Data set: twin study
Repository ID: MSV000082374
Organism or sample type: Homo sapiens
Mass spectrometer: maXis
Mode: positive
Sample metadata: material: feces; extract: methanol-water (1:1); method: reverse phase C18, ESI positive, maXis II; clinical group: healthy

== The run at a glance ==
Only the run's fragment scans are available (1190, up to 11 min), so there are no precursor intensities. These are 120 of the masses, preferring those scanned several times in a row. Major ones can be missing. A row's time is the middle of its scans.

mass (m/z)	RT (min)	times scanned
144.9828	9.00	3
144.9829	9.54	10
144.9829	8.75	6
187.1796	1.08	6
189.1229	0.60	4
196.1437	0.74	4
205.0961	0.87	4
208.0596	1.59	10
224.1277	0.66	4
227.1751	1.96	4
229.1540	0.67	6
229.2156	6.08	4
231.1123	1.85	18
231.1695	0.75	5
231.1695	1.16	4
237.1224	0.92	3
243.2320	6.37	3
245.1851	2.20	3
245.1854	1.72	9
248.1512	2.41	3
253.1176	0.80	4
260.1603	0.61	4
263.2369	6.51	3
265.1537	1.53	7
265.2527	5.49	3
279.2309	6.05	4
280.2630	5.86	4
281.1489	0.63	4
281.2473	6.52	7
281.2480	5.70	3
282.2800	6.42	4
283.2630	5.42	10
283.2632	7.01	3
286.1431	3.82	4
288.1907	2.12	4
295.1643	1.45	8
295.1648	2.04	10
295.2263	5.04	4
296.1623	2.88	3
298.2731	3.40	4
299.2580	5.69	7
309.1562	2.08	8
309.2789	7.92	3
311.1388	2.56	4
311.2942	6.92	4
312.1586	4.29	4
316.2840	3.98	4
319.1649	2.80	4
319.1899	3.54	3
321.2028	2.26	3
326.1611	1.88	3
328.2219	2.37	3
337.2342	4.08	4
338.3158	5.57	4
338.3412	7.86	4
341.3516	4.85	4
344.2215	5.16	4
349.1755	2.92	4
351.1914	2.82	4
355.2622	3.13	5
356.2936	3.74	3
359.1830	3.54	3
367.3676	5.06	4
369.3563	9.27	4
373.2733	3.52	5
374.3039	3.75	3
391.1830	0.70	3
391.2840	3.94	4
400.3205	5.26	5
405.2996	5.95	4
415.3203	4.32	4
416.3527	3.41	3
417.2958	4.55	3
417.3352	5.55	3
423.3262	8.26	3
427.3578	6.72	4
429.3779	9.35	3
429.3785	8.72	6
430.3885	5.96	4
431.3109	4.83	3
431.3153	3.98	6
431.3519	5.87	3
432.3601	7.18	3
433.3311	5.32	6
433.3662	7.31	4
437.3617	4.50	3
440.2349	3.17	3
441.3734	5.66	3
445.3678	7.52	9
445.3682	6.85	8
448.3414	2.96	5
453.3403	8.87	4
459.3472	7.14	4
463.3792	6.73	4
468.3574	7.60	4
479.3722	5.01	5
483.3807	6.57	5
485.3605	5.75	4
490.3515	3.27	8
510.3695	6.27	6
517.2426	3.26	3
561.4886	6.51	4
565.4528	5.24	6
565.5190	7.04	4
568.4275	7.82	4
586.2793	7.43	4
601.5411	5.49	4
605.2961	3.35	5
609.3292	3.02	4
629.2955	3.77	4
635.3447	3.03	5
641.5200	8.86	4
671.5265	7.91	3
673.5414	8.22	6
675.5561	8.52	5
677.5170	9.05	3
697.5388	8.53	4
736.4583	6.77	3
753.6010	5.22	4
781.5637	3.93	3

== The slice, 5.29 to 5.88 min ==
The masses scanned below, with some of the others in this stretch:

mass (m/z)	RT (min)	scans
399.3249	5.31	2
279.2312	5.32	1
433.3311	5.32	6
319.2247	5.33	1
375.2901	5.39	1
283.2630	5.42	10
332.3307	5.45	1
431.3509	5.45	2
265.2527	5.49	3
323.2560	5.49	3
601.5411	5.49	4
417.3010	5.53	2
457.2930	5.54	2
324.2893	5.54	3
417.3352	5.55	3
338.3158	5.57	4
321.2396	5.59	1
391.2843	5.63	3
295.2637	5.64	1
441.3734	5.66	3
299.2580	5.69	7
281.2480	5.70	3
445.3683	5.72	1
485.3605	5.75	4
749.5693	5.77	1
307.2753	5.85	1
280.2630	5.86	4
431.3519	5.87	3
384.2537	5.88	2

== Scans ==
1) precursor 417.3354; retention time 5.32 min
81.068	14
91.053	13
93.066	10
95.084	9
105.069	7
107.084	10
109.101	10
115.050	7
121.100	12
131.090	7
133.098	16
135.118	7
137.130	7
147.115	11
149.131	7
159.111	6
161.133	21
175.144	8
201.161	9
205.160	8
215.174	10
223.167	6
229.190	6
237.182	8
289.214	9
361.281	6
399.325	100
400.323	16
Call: The ion is C27H45O3+. Likely class: Steroids and steroid derivatives.
Peaks: 399.325 C27H43O2+ (H2O lost) | 289.214 C19H29O2+ (C8H16O lost) | 237.182 C15H25O2+ (C12H20O lost) | 223.167 C14H23O2+ (C13H22O lost) | 201.161 C15H21+ | 149.131 C11H17+ | 147.115 C11H15+ | 121.100 C9H13+ | 109.101 C8H13+ | 107.084 C8H11+ | 105.069 C8H9+ | 95.084 C7H11+ | 91.053 C7H7+ | 81.068 C6H9+
Ranked candidates for C27H44O3 [M+H]+: 12% Calcitriol, C=C1C(=CC=C2CCCC3(C)C2CCC3C(C)CCCC(C)(C)O)CC(O)CC1O | 8% 3-hydroxy-5-cholestenoic acid, CC(CCCC(C)C1CCC2C3CC=C4CC(O)CCC4(C)C3CCC12C)C(=O)O | 6% Secalciferol, C=C1CCC(O)CC1=CC=C1CCCC2(C)C1CCC2C(C)CCC(O)C(C)(C)O | 3% C=C(C)C(CCC(C)C1CCC2C3CC=C4CC(O)CCC4(C)C3CCC12C)OO | 71% none of these

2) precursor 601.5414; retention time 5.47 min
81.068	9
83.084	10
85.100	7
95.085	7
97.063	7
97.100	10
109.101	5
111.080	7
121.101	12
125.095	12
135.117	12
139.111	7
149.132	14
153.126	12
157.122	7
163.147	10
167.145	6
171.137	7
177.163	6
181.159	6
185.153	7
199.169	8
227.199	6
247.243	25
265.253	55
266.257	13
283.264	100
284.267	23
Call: Best ion formula, uncertain: C36H73O6+. A better scan would help confirm this.

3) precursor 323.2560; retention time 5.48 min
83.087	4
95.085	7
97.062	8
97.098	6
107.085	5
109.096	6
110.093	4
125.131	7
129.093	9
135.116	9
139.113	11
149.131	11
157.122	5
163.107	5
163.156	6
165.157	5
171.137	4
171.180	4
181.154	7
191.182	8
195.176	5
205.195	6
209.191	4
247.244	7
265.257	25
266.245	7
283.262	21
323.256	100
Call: Best ion formula, uncertain: C20H35O3+. A better scan would help confirm this.

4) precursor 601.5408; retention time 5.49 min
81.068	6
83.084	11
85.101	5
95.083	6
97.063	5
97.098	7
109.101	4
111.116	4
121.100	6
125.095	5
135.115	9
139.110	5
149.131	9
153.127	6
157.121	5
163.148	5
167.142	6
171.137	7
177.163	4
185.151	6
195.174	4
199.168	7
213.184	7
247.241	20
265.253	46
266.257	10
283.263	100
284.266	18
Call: Best ion formula, uncertain: C36H73O6+. A better scan would help confirm this.
Peaks: 283.263 C18H35O2+ | 265.253 C18H33O+ | 247.241 C18H31+ | 213.184 C13H25O2+ | 199.168 C12H23O2+ | 195.174 C13H23O+ | 185.151 C11H21O2+ | 177.163 C13H21+ | 171.137 C10H19O2+ | 167.142 C11H19O+ | 163.148 C12H19+ | 157.121 C9H17O2+ | 153.127 C10H17O+ | 149.131 C11H17+ | 139.110 C9H15O+ | 135.115 C10H15+ | 125.095 C8H13O+ | 121.100 C9H13+ | 111.116 C8H15+ | 109.101 C8H13+ | 97.063 C6H9O+ | 95.083 C7H11+ | 85.101 C6H13+ | 83.084 C6H11+ | 81.068 C6H9+

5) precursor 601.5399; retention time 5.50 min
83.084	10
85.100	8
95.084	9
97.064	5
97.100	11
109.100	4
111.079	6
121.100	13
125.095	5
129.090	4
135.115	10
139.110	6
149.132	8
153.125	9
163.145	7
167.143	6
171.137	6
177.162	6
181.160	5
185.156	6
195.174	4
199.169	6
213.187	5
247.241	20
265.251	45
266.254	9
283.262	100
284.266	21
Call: Best ion formula, uncertain: C36H73O6+. A better scan would help confirm this.
Peaks: 283.262 C18H35O2+ | 265.251 C18H33O+ | 247.241 C18H31+ | 199.169 C12H23O2+ | 195.174 C13H23O+ | 177.162 C13H21+ | 171.137 C10H19O2+ | 167.143 C11H19O+ | 153.125 C10H17O+ | 149.132 C11H17+ | 139.110 C9H15O+ | 135.115 C10H15+ | 129.090 C7H13O2+ | 125.095 C8H13O+ | 121.100 C9H13+ | 111.079 C7H11O+ | 109.100 C8H13+ | 97.100 C7H13+ | 97.064 C6H9O+ | 95.084 C7H11+ | 85.100 C6H13+ | 83.084 C6H11+

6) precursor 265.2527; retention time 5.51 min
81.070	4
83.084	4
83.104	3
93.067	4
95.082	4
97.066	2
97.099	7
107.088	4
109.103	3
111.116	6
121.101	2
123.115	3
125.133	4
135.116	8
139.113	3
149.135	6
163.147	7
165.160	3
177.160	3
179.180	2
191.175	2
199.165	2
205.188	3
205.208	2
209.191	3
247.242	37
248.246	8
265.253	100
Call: The ion is C18H33O+.
Peaks: 265.253 precursor | 247.242 C18H31+ (H2O lost) | 163.147 C12H19+ (C6H14O lost) | 135.116 C10H15+ (C8H18O lost) | 123.115 C9H15+ (C9H18O lost) | 121.101 C9H13+ (C9H20O lost) | 111.116 C8H15+ (C10H18O lost) | 83.084 C6H11+ (C12H22O lost) | 81.070 C6H9+ (C12H24O lost)

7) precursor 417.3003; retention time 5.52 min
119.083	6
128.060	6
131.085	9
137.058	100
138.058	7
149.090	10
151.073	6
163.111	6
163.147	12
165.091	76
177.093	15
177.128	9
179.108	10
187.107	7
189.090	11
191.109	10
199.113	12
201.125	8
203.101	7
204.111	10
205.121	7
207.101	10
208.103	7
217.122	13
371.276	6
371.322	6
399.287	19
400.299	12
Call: Best ion formula, uncertain: C26H41O4+.
Peaks: 399.287 C26H39O3+ (H2O lost) | 217.122 C14H17O2+ | 207.101 C12H15O3+ | 205.121 C13H17O2+ | 201.125 C14H17O+ | 189.090 C12H13O2+ | 165.091 C10H13O2+ | 163.147 C12H19+ | 163.111 C11H15O+ | 151.073 C9H11O2+ | 137.058 C8H9O2+ | 131.085 C10H11+

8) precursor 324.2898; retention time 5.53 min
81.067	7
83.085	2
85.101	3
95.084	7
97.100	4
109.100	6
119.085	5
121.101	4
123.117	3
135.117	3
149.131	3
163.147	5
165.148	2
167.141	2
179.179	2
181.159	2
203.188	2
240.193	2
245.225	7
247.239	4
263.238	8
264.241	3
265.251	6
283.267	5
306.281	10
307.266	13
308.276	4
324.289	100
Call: The ion is C20H38NO2+.
Peaks: 324.289 precursor | 265.251 C18H33O+ (C2H5NO lost) | 247.239 C18H31+ (C2H7NO2 lost) | 245.225 C18H29+ | 240.193 C14H26NO2+ (C6H12 lost) | 179.179 C13H23+ (C7H15NO2 lost) | 167.141 C11H19O+ (C9H19NO lost) | 163.147 C12H19+ (C8H19NO2 lost) | 149.131 C11H17+ (C9H21NO2 lost) | 135.117 C10H15+ (C10H23NO2 lost) | 121.101 C9H13+ | 119.085 C9H11+ | 109.100 C8H13+ | 97.100 C7H13+ | 95.084 C7H11+ | 85.101 C6H13+ | 83.085 C6H11+

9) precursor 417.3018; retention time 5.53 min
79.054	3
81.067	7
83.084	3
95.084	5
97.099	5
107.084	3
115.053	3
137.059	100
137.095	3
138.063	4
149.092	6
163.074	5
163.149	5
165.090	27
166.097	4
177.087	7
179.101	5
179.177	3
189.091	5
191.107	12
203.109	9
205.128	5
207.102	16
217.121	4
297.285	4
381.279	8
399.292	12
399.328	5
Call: Best ion formula, uncertain: C26H41O4+.
Peaks: 381.279 C26H37O2+ (2 H2O lost) | 217.121 C14H17O2+ | 207.102 C12H15O3+ | 189.091 C12H13O2+ | 165.090 C10H13O2+ | 163.074 C10H11O2+ | 137.059 C8H9O2+ | 97.099 C7H13+ | 95.084 C7H11+

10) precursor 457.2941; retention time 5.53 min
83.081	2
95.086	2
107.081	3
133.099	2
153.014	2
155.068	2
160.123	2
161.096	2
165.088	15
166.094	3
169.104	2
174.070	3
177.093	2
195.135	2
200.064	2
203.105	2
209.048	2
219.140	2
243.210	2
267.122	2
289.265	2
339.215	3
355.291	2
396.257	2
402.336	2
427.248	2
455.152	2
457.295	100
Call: Best ion formula, uncertain: C28H41O5+.

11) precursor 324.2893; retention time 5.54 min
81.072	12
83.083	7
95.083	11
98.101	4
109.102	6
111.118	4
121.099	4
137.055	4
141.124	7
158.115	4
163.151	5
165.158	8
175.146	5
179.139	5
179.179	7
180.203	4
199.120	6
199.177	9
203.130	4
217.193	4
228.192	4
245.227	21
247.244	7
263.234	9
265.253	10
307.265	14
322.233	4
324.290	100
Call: The ion is C20H38NO2+.

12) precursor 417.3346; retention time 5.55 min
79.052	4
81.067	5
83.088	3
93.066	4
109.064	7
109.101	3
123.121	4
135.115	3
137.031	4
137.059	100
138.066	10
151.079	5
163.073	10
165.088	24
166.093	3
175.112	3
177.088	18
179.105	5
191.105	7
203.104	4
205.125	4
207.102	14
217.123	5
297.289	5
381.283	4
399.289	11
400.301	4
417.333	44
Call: The ion is C27H45O3+. A better scan would help confirm this.
Peaks: 417.333 precursor | 217.123 C14H17O2+ | 203.104 C13H15O2+ | 191.105 C12H15O2+ | 179.105 C11H15O2+ | 163.073 C10H11O2+ | 137.059 C8H9O2+ | 109.064 C7H9O+
Ranked candidates for C27H46O4 [M+H-H2O]+: 18% [16]-Gingerol, CCCCCCCCCCCCCCCC(O)CC(=O)CCc1ccc(O)c(OC)c1 | 82% none of these

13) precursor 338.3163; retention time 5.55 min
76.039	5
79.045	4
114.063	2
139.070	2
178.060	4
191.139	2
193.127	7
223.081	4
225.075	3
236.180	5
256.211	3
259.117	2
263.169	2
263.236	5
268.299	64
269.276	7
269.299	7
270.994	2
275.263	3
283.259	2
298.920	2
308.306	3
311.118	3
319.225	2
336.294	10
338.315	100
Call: Small ions: 76.039 C2H6NO2+. Candidate ion formulas, none certain: C20H40N3O+ 0.09. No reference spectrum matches.

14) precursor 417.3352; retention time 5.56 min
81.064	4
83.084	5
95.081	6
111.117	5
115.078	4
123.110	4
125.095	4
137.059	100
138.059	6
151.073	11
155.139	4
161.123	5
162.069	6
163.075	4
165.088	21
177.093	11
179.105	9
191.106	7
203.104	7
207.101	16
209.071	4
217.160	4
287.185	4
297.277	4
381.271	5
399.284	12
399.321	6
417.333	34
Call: The ion is C27H45O3+.
Peaks: 417.333 precursor | 399.321 C27H43O2+ (H2O lost) | 207.101 C12H15O3+ | 203.104 C13H15O2+ | 191.106 C12H15O2+ | 179.105 C11H15O2+ | 151.073 C9H11O2+ | 137.059 C8H9O2+ | 111.117 C8H15+ | 83.084 C6H11+

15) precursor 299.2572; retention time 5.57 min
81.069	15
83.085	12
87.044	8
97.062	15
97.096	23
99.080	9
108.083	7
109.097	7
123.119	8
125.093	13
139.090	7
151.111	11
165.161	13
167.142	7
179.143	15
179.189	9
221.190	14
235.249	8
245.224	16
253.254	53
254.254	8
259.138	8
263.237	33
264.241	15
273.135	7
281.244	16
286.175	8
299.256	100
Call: The ion is C18H35O3+.

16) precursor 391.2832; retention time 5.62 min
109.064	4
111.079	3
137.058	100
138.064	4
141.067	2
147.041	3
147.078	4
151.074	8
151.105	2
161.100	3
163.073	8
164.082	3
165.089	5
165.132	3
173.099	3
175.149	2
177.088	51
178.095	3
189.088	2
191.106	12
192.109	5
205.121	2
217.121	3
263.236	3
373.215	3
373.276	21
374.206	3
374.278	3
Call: C24H39O4+; most likely C24H38O4 as [M+H]+. No structure assigned. A better scan would help confirm this.
Peaks: 191.106 C12H15O2+ | 165.089 C10H13O2+ | 163.073 C10H11O2+ | 151.074 C9H11O2+ | 137.058 C8H9O2+

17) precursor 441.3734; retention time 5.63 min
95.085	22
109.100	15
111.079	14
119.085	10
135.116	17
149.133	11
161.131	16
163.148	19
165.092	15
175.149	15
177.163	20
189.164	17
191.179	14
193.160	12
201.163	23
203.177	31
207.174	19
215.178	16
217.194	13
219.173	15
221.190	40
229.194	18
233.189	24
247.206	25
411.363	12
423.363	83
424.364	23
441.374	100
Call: Level 3: C30H48O2 | [M+H]+ | Soyaspongenol C or isomer | CC1(C)C=CC2(C)CCC3(C)C(=CCC4C5(C)CCC(O)C(C)(CO)C5CCC43C)C2C1. Class: Prenol lipids.
Peaks: 441.374 precursor | 423.363 C30H47O+ (H2O lost) | 233.189 C16H25O+ | 229.194 C17H25+ | 221.190 C15H25O+ | 219.173 C15H23O+ | 217.194 C16H25+ | 215.178 C16H23+ | 203.177 C15H23+ | 201.163 C15H21+ | 191.179 C14H23+ | 189.164 C14H21+ | 177.163 C13H21+ | 163.148 C12H19+ | 161.131 C12H17+ | 135.116 C10H15+ | 119.085 C9H11+ | 111.079 C7H11O+ | 109.100 C8H13+ | 95.085 C7H11+

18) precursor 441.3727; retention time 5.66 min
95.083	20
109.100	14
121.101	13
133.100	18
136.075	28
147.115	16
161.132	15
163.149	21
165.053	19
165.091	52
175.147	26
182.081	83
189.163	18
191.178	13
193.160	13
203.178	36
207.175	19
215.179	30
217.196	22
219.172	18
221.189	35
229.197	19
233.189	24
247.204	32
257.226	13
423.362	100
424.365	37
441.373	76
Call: The ion is C30H49O2+.
Peaks: 441.373 precursor | 423.362 C30H47O+ (H2O lost) | 257.226 C19H29+ (C11H20O2 lost) | 247.204 C17H27O+ (C13H22O lost) | 233.189 C16H25O+ | 221.189 C15H25O+ | 219.172 C15H23O+ | 215.179 C16H23+ | 203.178 C15H23+ | 191.178 C14H23+ | 189.163 C14H21+ | 175.147 C13H19+ | 165.091 C10H13O2+ | 161.132 C12H17+ | 147.115 C11H15+ | 133.100 C10H13+ | 121.101 C9H13+ | 109.100 C8H13+

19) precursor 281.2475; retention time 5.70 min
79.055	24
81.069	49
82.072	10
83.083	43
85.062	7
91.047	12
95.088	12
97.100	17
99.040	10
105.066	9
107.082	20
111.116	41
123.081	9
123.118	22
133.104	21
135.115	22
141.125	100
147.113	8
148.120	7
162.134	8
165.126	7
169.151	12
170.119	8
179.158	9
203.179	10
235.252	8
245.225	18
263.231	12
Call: The ion is C18H33O2+. A better scan would help confirm this. Much of the strong signal is not assigned to this ion.

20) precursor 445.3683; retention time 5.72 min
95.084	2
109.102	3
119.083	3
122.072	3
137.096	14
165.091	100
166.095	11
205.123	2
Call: The ion is C29H49O3+. Likely class: Prenol lipids.
Peaks: 165.091 C10H13O2+ | 137.096 C9H13O+

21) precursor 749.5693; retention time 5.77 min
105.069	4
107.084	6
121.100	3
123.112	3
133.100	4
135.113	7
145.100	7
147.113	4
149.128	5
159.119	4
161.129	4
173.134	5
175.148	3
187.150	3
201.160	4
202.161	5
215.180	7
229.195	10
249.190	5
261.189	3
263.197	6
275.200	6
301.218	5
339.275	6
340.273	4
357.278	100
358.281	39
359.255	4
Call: Best ion formula, uncertain: C48H77O6+.
Peaks: 357.278 C24H37O2+ | 275.200 C18H27O2+ | 263.197 C17H27O2+ | 229.195 C17H25+ | 215.180 C16H23+ | 145.100 C11H13+ | 133.100 C10H13+ | 107.084 C8H11+ | 105.069 C8H9+

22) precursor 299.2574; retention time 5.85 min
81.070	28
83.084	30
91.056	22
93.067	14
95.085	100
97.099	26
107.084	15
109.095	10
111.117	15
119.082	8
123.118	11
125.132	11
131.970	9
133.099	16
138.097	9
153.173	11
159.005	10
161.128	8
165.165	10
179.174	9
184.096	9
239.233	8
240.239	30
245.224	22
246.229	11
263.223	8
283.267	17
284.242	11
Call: The ion is C18H35O3+.
Peaks: 245.224 C18H29+ (3 H2O lost) | 133.099 C10H13+ | 125.132 C9H17+ (C9H18O3 lost) | 111.117 C8H15+ (C10H20O3 lost) | 107.084 C8H11+ | 97.099 C7H13+ | 95.085 C7H11+ | 83.084 C6H11+ | 81.070 C6H9+

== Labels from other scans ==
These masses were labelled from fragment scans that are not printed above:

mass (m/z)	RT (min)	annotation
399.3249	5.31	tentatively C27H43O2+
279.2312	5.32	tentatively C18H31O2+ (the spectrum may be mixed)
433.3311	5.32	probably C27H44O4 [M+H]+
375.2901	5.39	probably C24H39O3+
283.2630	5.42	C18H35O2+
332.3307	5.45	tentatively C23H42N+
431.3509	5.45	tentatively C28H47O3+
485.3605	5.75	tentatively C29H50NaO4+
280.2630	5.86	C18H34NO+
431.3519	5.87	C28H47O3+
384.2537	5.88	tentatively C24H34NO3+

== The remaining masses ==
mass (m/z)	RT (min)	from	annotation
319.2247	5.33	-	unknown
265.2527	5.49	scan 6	C18H33O+
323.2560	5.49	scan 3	tentatively C20H35O3+
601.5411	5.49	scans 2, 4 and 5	tentatively C36H73O6+
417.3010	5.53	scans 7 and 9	tentatively C26H41O4+
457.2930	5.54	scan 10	tentatively C28H41O5+
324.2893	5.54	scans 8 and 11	C20H38NO2+
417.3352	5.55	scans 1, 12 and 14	C27H45O3+
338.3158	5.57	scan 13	unknown
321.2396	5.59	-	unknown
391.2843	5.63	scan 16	probably C24H38O4 [M+H]+
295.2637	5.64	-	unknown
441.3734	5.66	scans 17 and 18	tentatively Soyaspongenol C or an isomer, C30H48O2 [M+H]+
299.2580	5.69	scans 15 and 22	probably C18H35O3+
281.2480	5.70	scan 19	probably C18H33O2+ (the spectrum may be mixed)
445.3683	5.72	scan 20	C29H49O3+
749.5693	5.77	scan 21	tentatively C48H77O6+
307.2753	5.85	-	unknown